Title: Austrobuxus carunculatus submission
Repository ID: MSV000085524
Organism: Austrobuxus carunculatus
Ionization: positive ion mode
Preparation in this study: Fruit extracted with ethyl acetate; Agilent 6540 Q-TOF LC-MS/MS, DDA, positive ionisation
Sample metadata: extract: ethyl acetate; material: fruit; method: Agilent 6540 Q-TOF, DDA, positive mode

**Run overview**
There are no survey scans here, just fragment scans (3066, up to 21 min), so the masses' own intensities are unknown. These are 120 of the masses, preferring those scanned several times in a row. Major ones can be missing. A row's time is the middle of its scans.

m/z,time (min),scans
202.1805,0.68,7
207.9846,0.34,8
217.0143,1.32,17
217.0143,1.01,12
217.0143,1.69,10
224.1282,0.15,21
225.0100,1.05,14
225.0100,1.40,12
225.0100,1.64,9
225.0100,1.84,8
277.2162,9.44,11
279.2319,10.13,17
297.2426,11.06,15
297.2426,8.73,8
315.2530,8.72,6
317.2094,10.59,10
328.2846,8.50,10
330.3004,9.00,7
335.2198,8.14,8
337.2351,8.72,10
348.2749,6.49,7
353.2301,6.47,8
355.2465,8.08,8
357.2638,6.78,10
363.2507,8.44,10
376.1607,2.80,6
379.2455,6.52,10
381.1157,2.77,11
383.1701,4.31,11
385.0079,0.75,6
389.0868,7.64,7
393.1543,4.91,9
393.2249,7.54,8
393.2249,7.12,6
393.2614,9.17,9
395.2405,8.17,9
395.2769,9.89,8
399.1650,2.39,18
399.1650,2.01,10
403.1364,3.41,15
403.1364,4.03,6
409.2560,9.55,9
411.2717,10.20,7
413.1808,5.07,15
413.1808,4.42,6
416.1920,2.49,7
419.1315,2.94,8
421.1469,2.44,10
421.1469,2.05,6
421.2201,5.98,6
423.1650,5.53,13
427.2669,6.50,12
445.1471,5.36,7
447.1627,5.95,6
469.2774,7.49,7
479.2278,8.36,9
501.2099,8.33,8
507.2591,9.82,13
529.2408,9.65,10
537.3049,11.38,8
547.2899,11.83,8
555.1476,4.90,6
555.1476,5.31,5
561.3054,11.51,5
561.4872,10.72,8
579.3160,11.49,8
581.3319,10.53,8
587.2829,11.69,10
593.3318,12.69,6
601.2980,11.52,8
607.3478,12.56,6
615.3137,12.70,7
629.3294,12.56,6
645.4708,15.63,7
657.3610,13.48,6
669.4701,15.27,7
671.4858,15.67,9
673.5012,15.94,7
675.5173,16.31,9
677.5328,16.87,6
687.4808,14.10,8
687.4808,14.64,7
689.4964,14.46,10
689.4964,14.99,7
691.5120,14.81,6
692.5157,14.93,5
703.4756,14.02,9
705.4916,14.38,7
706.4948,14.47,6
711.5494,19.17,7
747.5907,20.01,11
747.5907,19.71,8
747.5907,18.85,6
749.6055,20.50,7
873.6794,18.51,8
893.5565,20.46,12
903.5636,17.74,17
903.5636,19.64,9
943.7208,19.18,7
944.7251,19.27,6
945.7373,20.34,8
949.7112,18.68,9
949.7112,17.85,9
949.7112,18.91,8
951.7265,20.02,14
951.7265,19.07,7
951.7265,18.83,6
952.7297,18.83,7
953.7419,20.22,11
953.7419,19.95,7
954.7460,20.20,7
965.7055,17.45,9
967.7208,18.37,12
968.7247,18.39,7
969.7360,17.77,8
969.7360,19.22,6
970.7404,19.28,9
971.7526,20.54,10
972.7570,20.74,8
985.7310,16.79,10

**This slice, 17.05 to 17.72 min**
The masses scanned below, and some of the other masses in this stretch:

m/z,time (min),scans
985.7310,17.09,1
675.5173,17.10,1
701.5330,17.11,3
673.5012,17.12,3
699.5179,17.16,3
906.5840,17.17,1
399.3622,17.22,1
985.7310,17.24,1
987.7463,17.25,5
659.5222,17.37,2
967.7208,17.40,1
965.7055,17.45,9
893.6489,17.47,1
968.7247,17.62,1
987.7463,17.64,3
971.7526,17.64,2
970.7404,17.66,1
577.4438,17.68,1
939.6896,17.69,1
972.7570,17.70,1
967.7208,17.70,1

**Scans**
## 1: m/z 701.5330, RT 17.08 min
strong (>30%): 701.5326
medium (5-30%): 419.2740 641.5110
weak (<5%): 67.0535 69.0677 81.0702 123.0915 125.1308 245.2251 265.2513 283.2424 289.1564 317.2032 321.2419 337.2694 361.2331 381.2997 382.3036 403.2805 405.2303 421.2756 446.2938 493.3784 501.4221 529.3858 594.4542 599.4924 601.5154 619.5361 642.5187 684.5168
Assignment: Neutral losses: C2H4O2 to 641.5110. Small ions: 123.0915 C7H11N2+, 81.0702 C6H9+. No formula scored well. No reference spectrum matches.

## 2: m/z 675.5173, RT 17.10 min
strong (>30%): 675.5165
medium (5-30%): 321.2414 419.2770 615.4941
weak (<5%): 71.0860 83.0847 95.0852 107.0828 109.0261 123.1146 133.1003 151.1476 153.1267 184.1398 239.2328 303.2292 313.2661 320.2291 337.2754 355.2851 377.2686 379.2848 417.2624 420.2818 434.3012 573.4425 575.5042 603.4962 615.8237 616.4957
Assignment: Neutral losses: C2H4O2 to 615.4941. Small ions: 95.0852 C7H11+, 71.0860 C5H11+. No formula scored well. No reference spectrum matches.

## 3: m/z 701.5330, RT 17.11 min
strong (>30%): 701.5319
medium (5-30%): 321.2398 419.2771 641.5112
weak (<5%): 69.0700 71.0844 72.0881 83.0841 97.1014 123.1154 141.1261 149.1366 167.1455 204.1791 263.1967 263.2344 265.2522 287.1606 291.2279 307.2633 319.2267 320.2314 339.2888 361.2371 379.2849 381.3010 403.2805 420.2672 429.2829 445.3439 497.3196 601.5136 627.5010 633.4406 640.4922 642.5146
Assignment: Neutral losses: C2H4O2 to 641.5112. Small ions: 97.1014 C7H13+, 69.0700 C5H9+. Formula candidates: C41H74NaO7+ 0.12. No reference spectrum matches.

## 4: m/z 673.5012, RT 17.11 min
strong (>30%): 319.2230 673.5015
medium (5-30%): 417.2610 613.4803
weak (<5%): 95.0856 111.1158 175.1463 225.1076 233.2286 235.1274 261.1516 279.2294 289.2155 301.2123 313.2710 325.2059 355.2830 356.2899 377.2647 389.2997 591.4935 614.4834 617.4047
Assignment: Ion formula probably C39H70NaO7+.
Peak assignments:
  319.2230 = C18H32NaO3+
  355.2830 = C21H39O4+
  417.2610 = C23H38NaO5+
  613.4803 = C37H66NaO5+ (C2H4O2 lost)
  673.5015 = C39H70NaO7+ precursor

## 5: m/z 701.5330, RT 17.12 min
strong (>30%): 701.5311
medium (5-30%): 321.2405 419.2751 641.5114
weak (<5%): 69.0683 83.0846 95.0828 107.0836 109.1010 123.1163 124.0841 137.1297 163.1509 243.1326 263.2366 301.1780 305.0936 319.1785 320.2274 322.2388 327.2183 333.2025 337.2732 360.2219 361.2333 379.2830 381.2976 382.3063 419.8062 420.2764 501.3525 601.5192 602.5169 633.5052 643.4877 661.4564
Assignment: Neutral losses: C2H4O2 to 641.5114. Small ions: 123.1163 C9H15+, 109.1010 C8H13+. No formula scored well. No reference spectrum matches.

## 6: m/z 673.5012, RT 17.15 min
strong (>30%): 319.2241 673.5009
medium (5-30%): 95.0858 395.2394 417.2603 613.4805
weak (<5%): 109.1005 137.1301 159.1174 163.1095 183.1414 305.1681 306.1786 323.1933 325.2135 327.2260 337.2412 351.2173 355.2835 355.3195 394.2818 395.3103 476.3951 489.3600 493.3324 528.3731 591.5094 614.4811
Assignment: Ion formula probably C39H70NaO7+.
Peak assignments:
  95.0858 = C7H11+
  109.1005 = C8H13+
  319.2241 = C18H32NaO3+
  325.2135 = C20H30NaO2+
  351.2173 = C20H31O5+
  355.2835 = C21H39O4+
  355.3195 = C22H43O3+
  395.2394 = C20H36NaO6+
  417.2603 = C23H38NaO5+
  613.4805 = C37H66NaO5+ (C2H4O2 lost)
  673.5009 = C39H70NaO7+ precursor

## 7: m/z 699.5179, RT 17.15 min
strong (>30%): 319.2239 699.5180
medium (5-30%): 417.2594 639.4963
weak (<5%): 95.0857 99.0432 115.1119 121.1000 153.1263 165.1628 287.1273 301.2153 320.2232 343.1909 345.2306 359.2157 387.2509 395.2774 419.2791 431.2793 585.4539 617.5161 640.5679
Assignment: Ion formula probably C41H72NaO7+.
Peak assignments:
  95.0857 = C7H11+
  99.0432 = C5H7O2+
  165.1628 = C12H21+
  301.2153 = C20H29O2+
  319.2239 = C18H32NaO3+
  343.1909 = C21H27O4+
  417.2594 = C23H38NaO5+
  699.5180 = C41H72NaO7+ precursor

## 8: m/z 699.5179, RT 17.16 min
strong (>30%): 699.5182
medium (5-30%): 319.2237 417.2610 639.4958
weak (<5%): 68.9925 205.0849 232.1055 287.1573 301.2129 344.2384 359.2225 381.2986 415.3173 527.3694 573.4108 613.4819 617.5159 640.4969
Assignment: Ion formula probably C41H72NaO7+.
Peak assignments:
  319.2237 = C18H32NaO3+
  359.2225 = C22H31O4+
  381.2986 = C23H41O4+
  417.2610 = C23H38NaO5+
  527.3694 = C31H52NaO5+
  639.4958 = C39H68NaO5+ (C2H4O2 lost)
  699.5182 = C41H72NaO7+ precursor

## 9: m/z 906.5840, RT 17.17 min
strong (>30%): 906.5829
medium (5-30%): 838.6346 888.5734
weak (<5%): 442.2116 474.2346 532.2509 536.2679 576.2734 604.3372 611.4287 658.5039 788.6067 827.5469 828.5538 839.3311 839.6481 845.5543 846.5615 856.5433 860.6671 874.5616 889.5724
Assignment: Neutral losses: H2O to 888.5734, C2H4O2 to 846.5615. No formula scored well. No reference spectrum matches.

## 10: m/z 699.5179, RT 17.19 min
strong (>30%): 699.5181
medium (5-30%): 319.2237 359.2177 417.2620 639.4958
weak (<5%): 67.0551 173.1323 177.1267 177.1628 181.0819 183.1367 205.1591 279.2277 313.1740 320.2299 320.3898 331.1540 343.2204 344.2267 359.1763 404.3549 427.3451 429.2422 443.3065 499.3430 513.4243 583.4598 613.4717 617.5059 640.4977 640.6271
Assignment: Ion formula probably C41H72NaO7+.
Peak assignments:
  67.0551 = C5H7+
  177.1628 = C13H21+
  319.2237 = C18H32NaO3+
  331.1540 = C19H23O5+
  359.2177 = C20H32NaO4+
  639.4958 = C39H68NaO5+ (C2H4O2 lost)
  699.5181 = C41H72NaO7+ precursor

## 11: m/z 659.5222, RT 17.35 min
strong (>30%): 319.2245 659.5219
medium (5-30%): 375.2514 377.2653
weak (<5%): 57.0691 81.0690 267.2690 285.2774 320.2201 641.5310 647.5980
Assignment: Ion formula probably C39H72NaO6+.
Peak assignments:
  57.0691 = C4H9+
  319.2245 = C18H32NaO3+
  375.2514 = C21H36NaO4+
  377.2653 = C21H38NaO4+
  659.5219 = C39H72NaO6+ precursor

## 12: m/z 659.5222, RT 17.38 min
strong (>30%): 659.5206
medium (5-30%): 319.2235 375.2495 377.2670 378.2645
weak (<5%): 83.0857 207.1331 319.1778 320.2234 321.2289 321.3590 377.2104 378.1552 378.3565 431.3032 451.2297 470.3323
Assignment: Ion formula probably C39H72NaO6+.
Peak assignments:
  83.0857 = C6H11+
  319.2235 = C18H32NaO3+
  375.2495 = C21H36NaO4+
  659.5206 = C39H72NaO6+ precursor

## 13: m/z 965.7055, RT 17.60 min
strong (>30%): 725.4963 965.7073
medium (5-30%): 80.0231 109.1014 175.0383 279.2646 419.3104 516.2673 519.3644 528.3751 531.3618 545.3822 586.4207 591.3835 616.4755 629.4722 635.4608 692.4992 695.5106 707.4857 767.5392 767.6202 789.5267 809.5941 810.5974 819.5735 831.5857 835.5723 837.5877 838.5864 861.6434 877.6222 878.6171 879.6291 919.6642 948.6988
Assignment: Neutral losses: C2H6O to 919.6642. Small ions: 109.1014 C8H13+. No formula scored well. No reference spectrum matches.

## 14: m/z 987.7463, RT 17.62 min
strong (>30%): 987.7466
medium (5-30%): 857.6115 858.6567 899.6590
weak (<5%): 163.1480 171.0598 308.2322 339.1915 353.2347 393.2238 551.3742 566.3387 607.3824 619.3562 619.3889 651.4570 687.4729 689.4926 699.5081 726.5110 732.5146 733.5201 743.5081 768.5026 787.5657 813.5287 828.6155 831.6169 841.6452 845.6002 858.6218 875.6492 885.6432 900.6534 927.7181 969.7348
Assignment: Neutral losses: H2O to 969.7348. Small ions: 163.1480 C12H19+. No formula scored well. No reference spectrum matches.

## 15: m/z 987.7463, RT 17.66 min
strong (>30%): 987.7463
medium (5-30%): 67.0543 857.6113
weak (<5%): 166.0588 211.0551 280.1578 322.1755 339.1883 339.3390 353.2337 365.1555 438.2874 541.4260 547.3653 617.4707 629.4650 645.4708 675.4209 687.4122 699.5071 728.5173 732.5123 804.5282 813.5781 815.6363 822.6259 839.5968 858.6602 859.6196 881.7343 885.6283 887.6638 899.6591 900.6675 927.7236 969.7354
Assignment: Neutral losses: H2O to 969.7354, C2H4O2 to 927.7236. Small ions: 67.0543 C5H7+. No formula scored well. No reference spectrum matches.

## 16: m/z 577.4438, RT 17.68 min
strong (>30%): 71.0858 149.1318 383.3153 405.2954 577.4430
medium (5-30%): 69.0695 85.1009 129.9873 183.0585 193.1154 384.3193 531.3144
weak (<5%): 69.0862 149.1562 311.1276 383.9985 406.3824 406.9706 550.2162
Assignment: Ion formula probably C33H62NaO6+.
Peak assignments:
  69.0695 = C5H9+
  71.0858 = C5H11+
  85.1009 = C6H13+
  149.1318 = C11H17+
  383.3153 = C23H43O4+
  577.4430 = C33H62NaO6+ precursor

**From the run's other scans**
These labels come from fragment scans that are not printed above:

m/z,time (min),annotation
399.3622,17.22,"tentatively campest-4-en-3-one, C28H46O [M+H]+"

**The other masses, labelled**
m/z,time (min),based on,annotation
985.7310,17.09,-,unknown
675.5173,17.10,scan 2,unknown
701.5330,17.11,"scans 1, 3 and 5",unknown
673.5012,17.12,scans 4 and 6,tentatively C39H70NaO7+
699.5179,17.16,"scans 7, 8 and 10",tentatively C41H72NaO7+
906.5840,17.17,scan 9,unknown
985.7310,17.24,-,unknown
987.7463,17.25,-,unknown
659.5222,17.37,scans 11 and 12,tentatively C39H72NaO6+
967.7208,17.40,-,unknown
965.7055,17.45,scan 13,unknown
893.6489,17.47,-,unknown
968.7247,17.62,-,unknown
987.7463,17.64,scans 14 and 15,unknown
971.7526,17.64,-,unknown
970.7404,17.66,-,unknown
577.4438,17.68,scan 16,tentatively C33H62NaO6+
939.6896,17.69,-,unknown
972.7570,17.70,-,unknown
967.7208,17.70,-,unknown